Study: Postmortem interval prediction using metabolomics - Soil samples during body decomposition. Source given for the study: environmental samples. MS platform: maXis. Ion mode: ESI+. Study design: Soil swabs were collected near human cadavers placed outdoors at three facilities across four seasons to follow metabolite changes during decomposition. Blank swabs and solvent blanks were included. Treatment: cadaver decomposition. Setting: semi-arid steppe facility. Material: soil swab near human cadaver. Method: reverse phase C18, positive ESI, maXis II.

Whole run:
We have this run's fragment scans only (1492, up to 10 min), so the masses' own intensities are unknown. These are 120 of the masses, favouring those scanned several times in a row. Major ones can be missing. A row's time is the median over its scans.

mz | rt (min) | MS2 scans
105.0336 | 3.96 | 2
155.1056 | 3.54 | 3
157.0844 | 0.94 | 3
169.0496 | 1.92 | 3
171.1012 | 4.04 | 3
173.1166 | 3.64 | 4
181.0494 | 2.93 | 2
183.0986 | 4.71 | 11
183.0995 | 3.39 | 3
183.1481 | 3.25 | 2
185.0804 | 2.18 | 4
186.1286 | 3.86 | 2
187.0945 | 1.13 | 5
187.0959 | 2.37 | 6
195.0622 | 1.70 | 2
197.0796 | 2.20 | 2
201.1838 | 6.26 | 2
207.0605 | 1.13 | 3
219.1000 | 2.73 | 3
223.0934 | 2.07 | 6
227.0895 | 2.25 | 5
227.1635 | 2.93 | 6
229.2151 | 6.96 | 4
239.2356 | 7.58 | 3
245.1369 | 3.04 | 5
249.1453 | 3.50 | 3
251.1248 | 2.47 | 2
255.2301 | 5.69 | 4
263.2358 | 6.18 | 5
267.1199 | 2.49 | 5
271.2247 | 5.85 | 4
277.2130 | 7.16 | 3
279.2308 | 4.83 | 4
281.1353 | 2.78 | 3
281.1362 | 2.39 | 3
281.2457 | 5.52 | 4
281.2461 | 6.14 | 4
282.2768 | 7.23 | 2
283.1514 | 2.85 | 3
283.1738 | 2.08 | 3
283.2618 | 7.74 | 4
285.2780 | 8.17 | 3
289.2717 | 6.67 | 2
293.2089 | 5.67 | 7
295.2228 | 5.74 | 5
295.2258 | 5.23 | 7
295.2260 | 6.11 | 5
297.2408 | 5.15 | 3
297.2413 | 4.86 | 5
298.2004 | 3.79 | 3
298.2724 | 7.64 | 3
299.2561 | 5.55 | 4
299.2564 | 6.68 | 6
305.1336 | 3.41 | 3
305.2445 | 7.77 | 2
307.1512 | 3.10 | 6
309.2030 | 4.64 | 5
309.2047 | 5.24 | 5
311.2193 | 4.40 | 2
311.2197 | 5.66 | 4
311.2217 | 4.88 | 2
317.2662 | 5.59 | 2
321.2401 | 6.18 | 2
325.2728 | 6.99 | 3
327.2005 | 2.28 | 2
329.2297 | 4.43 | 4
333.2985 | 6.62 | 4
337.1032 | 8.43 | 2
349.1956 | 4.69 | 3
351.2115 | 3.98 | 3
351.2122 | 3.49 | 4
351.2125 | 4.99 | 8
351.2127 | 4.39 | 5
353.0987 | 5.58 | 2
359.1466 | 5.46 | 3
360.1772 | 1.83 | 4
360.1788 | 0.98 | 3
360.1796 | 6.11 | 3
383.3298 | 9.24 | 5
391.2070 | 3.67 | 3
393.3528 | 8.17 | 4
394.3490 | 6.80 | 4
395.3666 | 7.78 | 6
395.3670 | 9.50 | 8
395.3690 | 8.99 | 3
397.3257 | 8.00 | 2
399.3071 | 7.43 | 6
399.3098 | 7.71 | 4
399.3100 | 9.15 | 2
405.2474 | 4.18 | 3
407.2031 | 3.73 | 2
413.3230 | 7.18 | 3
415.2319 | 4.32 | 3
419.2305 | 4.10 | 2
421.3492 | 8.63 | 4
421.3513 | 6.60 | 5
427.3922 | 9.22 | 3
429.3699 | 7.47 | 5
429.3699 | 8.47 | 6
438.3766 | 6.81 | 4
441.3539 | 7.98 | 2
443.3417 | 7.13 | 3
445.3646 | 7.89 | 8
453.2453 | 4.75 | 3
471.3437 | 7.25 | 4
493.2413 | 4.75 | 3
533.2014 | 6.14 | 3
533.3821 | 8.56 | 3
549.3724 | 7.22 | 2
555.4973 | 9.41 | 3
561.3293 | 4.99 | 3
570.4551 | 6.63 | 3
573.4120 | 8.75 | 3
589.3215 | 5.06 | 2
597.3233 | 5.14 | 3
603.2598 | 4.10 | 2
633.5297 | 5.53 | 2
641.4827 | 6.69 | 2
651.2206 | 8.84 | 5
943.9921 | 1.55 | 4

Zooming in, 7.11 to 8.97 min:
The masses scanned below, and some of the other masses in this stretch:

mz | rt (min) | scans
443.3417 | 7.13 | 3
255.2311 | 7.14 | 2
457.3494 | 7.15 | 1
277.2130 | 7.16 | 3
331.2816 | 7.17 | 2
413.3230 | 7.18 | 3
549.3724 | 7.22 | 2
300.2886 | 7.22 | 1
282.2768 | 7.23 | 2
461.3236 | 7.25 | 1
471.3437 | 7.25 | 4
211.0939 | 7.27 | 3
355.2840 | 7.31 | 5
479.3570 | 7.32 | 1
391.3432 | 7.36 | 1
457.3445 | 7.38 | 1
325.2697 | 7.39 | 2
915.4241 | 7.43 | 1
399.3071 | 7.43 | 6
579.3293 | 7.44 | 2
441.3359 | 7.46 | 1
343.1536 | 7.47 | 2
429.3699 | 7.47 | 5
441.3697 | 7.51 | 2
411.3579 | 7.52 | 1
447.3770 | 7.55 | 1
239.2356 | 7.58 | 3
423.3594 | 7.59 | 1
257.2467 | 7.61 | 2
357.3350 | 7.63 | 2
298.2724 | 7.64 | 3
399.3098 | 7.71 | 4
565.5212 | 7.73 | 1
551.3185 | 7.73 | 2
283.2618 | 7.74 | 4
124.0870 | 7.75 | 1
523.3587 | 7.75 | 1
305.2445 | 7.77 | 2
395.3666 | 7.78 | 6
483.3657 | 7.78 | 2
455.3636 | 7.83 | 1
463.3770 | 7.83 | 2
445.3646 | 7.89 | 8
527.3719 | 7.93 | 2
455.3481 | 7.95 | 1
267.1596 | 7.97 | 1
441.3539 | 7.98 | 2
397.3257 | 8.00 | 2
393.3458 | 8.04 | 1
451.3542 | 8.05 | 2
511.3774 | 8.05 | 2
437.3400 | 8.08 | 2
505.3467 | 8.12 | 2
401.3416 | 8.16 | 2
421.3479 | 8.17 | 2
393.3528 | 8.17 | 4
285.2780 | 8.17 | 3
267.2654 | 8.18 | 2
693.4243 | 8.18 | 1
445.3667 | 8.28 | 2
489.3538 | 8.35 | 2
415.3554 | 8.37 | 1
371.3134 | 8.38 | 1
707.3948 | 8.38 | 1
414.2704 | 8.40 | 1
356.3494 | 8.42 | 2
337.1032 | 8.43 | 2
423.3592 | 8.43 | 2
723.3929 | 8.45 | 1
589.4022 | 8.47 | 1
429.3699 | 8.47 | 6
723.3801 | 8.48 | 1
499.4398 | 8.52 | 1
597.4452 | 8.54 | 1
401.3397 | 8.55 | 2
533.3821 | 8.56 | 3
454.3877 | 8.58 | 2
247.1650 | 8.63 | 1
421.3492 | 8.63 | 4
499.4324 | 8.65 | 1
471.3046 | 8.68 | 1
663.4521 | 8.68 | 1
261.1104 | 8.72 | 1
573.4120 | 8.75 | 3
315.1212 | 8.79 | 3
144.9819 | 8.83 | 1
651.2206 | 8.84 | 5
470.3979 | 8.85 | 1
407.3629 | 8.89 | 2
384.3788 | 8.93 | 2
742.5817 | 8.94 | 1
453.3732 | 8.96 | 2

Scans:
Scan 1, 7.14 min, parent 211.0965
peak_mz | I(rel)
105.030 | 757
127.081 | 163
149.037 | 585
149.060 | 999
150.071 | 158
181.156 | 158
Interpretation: Ion formula C11H15O4+; adduct and structure open. A better scan would help confirm this.

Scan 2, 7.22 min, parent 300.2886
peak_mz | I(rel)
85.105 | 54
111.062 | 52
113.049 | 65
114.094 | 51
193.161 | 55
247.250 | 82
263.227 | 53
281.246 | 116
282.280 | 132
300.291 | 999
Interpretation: Ion formula probably C18H38NO2+.

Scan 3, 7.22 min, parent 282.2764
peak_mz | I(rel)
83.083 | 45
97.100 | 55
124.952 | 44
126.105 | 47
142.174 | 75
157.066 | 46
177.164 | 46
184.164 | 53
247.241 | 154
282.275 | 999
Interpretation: Ion formula probably C18H36NO+. A better scan would help confirm this.

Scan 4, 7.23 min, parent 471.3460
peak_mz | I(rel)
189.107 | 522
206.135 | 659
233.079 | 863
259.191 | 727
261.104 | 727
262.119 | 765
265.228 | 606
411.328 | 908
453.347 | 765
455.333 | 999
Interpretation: Ion formula probably C30H47O4+.

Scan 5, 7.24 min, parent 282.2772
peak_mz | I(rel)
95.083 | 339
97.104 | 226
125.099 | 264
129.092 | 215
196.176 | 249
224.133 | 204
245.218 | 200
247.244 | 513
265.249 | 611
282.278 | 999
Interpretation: Ion formula probably C18H36NO+. Some main peaks are unassigned, so the spectrum may be mixed.

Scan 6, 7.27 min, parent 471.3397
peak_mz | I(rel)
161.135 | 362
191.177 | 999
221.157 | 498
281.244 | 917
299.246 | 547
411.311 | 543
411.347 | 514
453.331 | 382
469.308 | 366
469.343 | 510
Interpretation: Ion formula probably C30H47O4+. A better scan would help confirm this.

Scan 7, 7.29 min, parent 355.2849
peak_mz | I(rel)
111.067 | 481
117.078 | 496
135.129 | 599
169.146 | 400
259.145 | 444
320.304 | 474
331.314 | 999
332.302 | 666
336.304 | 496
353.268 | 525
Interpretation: Unassigned.

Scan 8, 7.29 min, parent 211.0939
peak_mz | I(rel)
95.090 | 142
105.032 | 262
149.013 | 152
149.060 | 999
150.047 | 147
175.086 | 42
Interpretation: [M+H]+ of C11H14O4; best candidate, uncertain: 2-(2-Hydroxyethoxy)ethyl benzoate, O=C(OCCOCCO)c1ccccc1.
Ranked candidates for C11H14O4 [M+H]+:
  2-(2-Hydroxyethoxy)ethyl benzoate, O=C(OCCOCCO)c1ccccc1 0.60
  none of these 0.40
Peaks:
  105.032 C7H5O+
  149.060 C9H9O2+ loss of C2H6O2

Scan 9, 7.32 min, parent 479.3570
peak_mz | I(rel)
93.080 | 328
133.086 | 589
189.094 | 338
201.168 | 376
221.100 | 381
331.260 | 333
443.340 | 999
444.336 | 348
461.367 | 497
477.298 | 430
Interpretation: Mass differences fit 2 H2O to 443.340.

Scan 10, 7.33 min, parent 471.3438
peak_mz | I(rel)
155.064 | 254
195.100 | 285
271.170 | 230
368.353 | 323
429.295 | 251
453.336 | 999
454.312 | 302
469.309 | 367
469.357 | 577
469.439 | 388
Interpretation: Mass differences fit H2O to 453.336, C3H6 to 429.295.

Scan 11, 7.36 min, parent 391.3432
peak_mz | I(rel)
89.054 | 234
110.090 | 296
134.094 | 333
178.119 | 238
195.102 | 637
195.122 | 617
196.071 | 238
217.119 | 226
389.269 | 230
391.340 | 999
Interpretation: Not annotated.

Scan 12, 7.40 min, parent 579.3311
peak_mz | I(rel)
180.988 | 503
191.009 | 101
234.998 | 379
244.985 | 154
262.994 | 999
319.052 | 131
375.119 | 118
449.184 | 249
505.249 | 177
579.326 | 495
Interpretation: C28H52O10P+; most likely C28H51O10P as [M+H]+. No structure assigned. A better scan would help confirm this.
Ranked candidates for C28H51O10P [M+H]+:
  CCCCOC(=O)CC(C(=O)OCCCC)P(=O)(OCCCC)C(CC(=O)OCCCC)C(=O)OCCCC (in silico) 0.13
  none of these 0.87
Peaks:
  180.988 C4H6O6P+
  191.009 C6H8O5P+
  234.998 C7H8O7P+
  244.985 C8H6O7P+
  262.994 C8H8O8P+
  579.326 C28H52O10P+ (precursor)

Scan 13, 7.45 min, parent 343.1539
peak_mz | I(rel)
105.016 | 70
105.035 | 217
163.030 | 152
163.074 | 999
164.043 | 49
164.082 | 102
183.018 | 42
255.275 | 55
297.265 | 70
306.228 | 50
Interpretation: Likely Di(propylene glycol) dibenzoate, CC(COCC(C)OC(=O)c1ccccc1)OC(=O)c1ccccc1 (C20H22O5, [M+H]+). A better scan would help confirm this.
Ranked candidates for C20H22O5 [M+H]+:
  Di(propylene glycol) dibenzoate, CC(COCC(C)OC(=O)c1ccccc1)OC(=O)c1ccccc1 0.76
  2-(2-benzoyloxypropoxy)propyl benzoate, CC(COC(=O)c1ccccc1)OCC(C)OC(=O)c1ccccc1 0.05
  3-(3-benzoyloxypropoxy)propyl benzoate, O=C(OCCCOCCCOC(=O)c1ccccc1)c1ccccc1 0.04
  none of these 0.15
Peaks:
  163.074 C10H11O2+

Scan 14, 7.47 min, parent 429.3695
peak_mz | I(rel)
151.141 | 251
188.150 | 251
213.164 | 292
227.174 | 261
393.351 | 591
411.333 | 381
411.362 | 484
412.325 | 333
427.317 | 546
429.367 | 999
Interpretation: Ion formula probably C29H49O2+. Some main peaks are unassigned, so the spectrum may be mixed.

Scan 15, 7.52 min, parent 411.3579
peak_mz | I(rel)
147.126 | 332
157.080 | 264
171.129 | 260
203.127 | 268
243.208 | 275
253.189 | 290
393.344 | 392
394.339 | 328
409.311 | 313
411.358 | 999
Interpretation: Ion formula probably C24H47N2O3+. Another ion of the same compound would help confirm this.

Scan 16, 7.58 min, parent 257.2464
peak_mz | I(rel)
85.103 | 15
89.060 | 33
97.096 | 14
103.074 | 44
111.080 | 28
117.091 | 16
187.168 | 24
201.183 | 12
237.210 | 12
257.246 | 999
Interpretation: C16H33O2+; most likely C16H32O2 as [M+H]+. No structure assigned.
Ranked candidates for C16H32O2 [M+H]+:
  Methyl pentadecanoate, CCCCCCCCCCCCCCC(=O)OC 0.31
  Palmitic acid, CCCCCCCCCCCCCCCC(=O)O 0.03
  none of these 0.66
Peaks:
  103.074 C5H11O2+
  111.080 C7H11O+
  117.091 C6H13O2+
  187.168 C11H23O2+ loss of C5H10
  201.183 C12H25O2+ loss of C4H8
  257.246 C16H33O2+ (precursor)

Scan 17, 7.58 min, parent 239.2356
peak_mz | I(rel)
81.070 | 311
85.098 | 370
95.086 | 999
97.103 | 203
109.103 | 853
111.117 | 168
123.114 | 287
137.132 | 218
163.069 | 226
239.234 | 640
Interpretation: Ion formula C16H31O+; adduct and structure open. Likely class: Fatty Acyls.
Peaks:
  81.070 C6H9+
  95.086 C7H11+
  97.103 C7H13+
  109.103 C8H13+
  111.117 C8H15+
  137.132 C10H17+

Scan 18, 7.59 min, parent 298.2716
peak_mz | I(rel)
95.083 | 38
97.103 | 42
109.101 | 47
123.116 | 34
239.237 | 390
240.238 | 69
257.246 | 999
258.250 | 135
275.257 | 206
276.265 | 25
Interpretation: Ion formula C18H36NO2+; adduct and structure open.
Peaks:
  97.103 C7H13+
  109.101 C8H13+
  239.237 C16H31O+ loss of C2H5NO
  257.246 C16H33O2+ loss of C2H3N

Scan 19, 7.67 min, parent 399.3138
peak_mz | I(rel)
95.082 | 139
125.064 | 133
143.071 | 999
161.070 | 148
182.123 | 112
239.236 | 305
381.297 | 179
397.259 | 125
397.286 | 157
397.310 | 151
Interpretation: Ion formula probably C23H43O5+. A better scan would help confirm this.
Peaks:
  143.071 C7H11O3+
  239.236 C16H31O+
  381.297 C23H41O4+ loss of H2O

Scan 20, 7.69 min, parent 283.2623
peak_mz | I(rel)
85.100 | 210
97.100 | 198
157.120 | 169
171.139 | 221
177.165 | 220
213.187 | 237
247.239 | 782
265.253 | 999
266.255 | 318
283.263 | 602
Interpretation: Ion formula C18H35O2+; adduct and structure open.
Peaks:
  85.100 C6H13+
  97.100 C7H13+
  157.120 C9H17O2+
  171.139 C10H19O2+
  213.187 C13H25O2+ loss of C5H10
  247.239 C18H31+ loss of 2 H2O
  265.253 C18H33O+ loss of H2O
  283.263 C18H35O2+ (precursor)

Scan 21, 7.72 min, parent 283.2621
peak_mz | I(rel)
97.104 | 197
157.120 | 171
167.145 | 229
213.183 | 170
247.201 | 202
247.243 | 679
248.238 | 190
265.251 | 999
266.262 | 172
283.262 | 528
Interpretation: Ion formula C18H35O2+; adduct and structure open.
Peaks:
  213.183 C13H25O2+ loss of C5H10
  247.243 C18H31+ loss of 2 H2O
  265.251 C18H33O+ loss of H2O
  283.262 C18H35O2+ (precursor)

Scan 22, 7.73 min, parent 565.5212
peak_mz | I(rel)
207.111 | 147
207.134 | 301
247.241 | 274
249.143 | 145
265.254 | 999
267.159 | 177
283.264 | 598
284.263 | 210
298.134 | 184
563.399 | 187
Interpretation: Ion formula probably C36H69O4+.
Peaks:
  247.241 C18H31+
  265.254 C18H33O+
  283.264 C18H35O2+

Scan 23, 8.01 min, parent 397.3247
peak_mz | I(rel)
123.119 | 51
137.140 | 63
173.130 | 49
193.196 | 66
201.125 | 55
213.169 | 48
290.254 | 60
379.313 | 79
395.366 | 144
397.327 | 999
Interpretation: Mass differences fit H2O to 379.313.

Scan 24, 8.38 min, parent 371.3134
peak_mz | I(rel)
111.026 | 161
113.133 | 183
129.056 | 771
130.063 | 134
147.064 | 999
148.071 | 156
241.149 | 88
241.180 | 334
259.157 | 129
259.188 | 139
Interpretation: Ion formula C22H43O4+; adduct and structure open.
Peaks:
  113.133 C8H17+
  129.056 C6H9O3+
  147.064 C6H11O4+
  241.180 C14H25O3+
  259.188 C14H27O4+

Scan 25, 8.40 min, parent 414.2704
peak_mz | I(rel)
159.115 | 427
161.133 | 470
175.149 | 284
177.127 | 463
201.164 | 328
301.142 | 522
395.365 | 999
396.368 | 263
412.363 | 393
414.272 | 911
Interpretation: Ion formula probably C24H38NaO4+. What was isolated is the M+1 isotope of that ion.

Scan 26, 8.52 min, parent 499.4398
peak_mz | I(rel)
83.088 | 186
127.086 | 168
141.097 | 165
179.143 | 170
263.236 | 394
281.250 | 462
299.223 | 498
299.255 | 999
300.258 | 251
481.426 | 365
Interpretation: Tentative formulas, best first: C30H59O5+ 0.53; C29H59N2O4+ 0.43. Top candidate: [M+H]+ of C30H58O5. Assuming C30H59O5+: fragment formulas: 481.426 C30H57O4+, 299.255 C18H35O3+, 299.223 C17H31O4+, 281.250 C18H33O2+, 263.236 C18H31O+, 179.143 C12H19O+.

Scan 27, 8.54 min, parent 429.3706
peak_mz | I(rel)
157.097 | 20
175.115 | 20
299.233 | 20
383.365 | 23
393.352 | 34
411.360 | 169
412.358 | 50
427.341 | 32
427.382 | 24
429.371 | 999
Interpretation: Ion formula C29H49O2+; adduct and structure open.
Peaks:
  299.233 C21H31O+
  383.365 C28H47+ loss of CH2O2
  393.352 C29H45+ loss of 2 H2O
  411.360 C29H47O+ loss of H2O
  429.371 C29H49O2+ (precursor)

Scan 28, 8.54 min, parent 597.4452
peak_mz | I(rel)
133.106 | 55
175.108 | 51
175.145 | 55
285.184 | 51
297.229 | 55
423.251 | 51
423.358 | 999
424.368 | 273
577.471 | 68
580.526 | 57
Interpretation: Tentative formulas, best first: C33H61N2O7+ 0.17.

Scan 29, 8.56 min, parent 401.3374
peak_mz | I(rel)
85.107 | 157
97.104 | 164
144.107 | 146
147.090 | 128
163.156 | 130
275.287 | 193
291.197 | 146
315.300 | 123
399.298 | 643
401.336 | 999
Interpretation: Low-mass fragments fit 163.156 C6H19N4O+.

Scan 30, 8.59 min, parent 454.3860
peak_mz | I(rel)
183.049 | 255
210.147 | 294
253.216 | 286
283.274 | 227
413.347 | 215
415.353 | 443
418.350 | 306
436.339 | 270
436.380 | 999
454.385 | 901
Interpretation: Ion formula probably C27H52NO4+. A better scan would help confirm this. Some main peaks are unassigned, so the spectrum may be mixed.

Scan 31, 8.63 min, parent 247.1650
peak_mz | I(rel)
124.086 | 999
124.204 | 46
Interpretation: Ion formula C12H19N6+; adduct and structure open. A better scan would help confirm this.
Peaks:
  124.086 C6H10N3+

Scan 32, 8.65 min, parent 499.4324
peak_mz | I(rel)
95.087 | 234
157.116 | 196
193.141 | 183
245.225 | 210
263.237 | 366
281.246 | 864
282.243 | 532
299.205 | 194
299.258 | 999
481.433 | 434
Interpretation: Ion formula probably C30H59O5+. Some main peaks are unassigned, so the spectrum may be mixed.

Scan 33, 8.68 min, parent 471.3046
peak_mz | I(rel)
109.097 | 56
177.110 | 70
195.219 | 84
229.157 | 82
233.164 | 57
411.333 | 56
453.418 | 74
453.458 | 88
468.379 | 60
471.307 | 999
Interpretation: Ion formula C27H44NaO5+; adduct and structure open. Another ion of the same compound would help confirm this.

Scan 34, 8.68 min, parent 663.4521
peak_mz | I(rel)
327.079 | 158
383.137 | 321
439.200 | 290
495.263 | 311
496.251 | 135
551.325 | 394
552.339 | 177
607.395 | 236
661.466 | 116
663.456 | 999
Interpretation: C42H64O4P+; most likely C42H63O4P as [M+H]+. No structure assigned. Likely class: Organic phosphoric acids and derivatives.
Ranked candidates for C42H63O4P [M+H]+:
  Tris(2,4-di-tert-butylphenyl)phosphate, CC(C)(C)c1ccc(OP(=O)(Oc2ccc(C(C)(C)C)cc2C(C)(C)C)Oc2ccc(C(C)(C)C)cc2C(C)(C)C)c(C(C)(C)C)c1 0.21
  tris(2,6-ditert-butylphenyl) phosphate, CC(C)(C)c1cccc(C(C)(C)C)c1OP(=O)(Oc1c(C(C)(C)C)cccc1C(C)(C)C)Oc1c(C(C)(C)C)cccc1C(C)(C)C 0.03
  none of these 0.76
Peaks:
  383.137 C22H24O4P+
  439.200 C26H32O4P+
  495.263 C30H40O4P+
  551.325 C34H48O4P+
  607.395 C38H56O4P+ loss of C4H8
  663.456 C42H64O4P+ (precursor)

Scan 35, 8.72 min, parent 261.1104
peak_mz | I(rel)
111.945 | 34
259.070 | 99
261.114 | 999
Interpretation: Ion formula probably C15H17O4+. A better scan would help confirm this.

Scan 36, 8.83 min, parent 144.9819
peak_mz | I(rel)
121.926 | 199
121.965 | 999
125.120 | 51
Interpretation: Ion formula probably C5H2N2NaS+. A better scan would help confirm this. Some main peaks are unassigned, so the spectrum may be mixed.

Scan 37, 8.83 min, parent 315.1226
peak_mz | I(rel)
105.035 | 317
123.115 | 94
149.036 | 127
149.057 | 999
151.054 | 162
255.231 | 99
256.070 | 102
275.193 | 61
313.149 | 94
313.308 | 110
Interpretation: Likely Diethylene glycol dibenzoate, O=C(OCCOCCOC(=O)c1ccccc1)c1ccccc1 (C18H18O5, [M+H]+). Some main peaks are unassigned, so the spectrum may be mixed.

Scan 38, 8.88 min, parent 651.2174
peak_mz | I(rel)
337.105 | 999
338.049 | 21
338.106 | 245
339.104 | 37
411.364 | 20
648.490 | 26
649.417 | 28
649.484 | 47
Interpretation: Ion formula C36H36NaO10+; adduct and structure open.

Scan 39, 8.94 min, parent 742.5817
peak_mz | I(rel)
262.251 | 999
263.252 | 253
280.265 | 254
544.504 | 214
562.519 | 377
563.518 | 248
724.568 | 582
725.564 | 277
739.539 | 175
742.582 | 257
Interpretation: C42H80NO9+; most likely C42H79NO9 as [M+H]+. No structure assigned. Likely class: Sphingolipids.
Peaks:
  262.251 C18H32N+
  280.265 C18H34NO+
  544.504 C36H66NO2+
  562.519 C36H68NO3+
  563.518 C40H67O+
  724.568 C42H78NO8+ loss of H2O
  725.564 C42H77O9+ loss of NH3
  742.582 C42H80NO9+ (precursor)

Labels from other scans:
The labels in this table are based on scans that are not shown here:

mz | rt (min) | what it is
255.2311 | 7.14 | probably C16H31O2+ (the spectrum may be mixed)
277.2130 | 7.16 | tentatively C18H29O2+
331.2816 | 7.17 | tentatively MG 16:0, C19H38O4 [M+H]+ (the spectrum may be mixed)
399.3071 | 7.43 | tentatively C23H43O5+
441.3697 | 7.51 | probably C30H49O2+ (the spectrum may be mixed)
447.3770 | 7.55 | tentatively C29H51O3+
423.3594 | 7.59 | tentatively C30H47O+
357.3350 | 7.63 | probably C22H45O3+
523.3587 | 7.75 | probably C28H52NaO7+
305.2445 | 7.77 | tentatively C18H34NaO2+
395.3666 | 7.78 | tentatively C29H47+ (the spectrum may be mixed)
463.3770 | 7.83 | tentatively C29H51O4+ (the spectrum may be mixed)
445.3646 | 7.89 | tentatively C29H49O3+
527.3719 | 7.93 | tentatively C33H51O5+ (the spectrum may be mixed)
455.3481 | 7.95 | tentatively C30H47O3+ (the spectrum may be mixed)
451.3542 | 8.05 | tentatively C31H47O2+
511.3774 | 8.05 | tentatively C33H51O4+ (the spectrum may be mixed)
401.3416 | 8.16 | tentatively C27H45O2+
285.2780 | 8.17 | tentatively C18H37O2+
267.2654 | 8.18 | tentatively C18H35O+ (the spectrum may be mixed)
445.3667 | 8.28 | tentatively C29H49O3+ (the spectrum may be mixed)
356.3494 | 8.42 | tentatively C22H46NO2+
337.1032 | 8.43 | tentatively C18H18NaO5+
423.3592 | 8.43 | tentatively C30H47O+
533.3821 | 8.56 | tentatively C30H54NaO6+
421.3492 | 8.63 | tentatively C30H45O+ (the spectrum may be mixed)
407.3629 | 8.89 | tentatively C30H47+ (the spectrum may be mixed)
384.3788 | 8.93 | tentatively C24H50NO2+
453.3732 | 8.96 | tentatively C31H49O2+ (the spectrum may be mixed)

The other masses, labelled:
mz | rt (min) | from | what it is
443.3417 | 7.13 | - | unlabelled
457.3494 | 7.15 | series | likely an ethoxylated polymer, one of a series with steps of C2H4O
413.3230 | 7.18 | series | likely an ethoxylated polymer, one of a series with steps of C2H4O
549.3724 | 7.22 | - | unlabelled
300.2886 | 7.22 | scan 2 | tentatively C18H38NO2+
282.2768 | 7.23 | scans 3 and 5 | tentatively C18H36NO+
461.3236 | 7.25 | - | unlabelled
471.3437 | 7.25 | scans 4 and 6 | tentatively C30H47O4+
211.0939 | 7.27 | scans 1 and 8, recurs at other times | tentatively 2-(2-Hydroxyethoxy)ethyl benzoate, C11H14O4 [M+H]+, usually a lab contaminant (perhaps background, or a peak's tail)
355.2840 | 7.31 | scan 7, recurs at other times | unlabelled (perhaps background, or a peak's tail)
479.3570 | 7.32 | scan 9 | unlabelled
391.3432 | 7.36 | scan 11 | unlabelled
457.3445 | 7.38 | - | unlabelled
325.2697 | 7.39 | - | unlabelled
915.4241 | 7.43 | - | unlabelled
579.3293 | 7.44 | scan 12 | probably C28H51O10P [M+H]+
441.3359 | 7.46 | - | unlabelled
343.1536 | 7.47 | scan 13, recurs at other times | likely Di(propylene glycol) dibenzoate, C20H22O5 [M+H]+, usually a lab contaminant (perhaps background, or a peak's tail)
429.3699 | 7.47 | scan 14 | tentatively C29H49O2+ (the spectrum may be mixed)
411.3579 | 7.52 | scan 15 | tentatively C24H47N2O3+
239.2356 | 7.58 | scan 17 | C16H31O+
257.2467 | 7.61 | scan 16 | probably C16H32O2 [M+H]+
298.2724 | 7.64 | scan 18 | C18H36NO2+
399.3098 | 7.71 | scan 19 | tentatively C23H43O5+
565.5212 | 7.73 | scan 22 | tentatively C36H69O4+
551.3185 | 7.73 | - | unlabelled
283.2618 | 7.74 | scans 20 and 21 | C18H35O2+
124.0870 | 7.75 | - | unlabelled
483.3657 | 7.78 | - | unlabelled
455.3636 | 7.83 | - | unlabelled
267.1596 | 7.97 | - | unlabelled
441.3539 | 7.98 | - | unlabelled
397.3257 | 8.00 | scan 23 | unlabelled
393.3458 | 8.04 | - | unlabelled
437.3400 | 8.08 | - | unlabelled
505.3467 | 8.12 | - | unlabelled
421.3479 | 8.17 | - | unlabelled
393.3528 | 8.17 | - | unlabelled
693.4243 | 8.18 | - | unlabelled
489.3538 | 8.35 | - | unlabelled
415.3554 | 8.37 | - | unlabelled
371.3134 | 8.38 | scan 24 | C22H43O4+
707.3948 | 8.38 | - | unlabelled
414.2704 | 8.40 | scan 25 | perhaps an isotope peak of C24H38NaO4+
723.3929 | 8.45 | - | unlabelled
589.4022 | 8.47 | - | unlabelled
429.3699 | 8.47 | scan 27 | C29H49O2+
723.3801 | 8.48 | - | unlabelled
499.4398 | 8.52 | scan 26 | unlabelled
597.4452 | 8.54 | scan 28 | unlabelled
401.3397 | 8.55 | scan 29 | unlabelled
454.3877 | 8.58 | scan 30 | tentatively C27H52NO4+ (the spectrum may be mixed)
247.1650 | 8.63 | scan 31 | probably C12H19N6+
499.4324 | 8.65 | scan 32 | tentatively C30H59O5+ (the spectrum may be mixed)
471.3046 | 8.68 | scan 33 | probably C27H44NaO5+
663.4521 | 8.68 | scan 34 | probably C42H63O4P [M+H]+
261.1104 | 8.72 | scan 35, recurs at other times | tentatively C15H17O4+ (perhaps background, or a peak's tail)
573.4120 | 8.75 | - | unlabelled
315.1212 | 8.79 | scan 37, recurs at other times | likely Diethylene glycol dibenzoate, C18H18O5 [M+H]+ (the spectrum may be mixed), usually a lab contaminant (perhaps background, or a peak's tail)
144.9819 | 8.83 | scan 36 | tentatively C5H2N2NaS+ (the spectrum may be mixed)
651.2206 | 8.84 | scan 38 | C36H36NaO10+
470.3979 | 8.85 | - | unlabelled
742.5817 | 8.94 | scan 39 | probably C42H79NO9 [M+H]+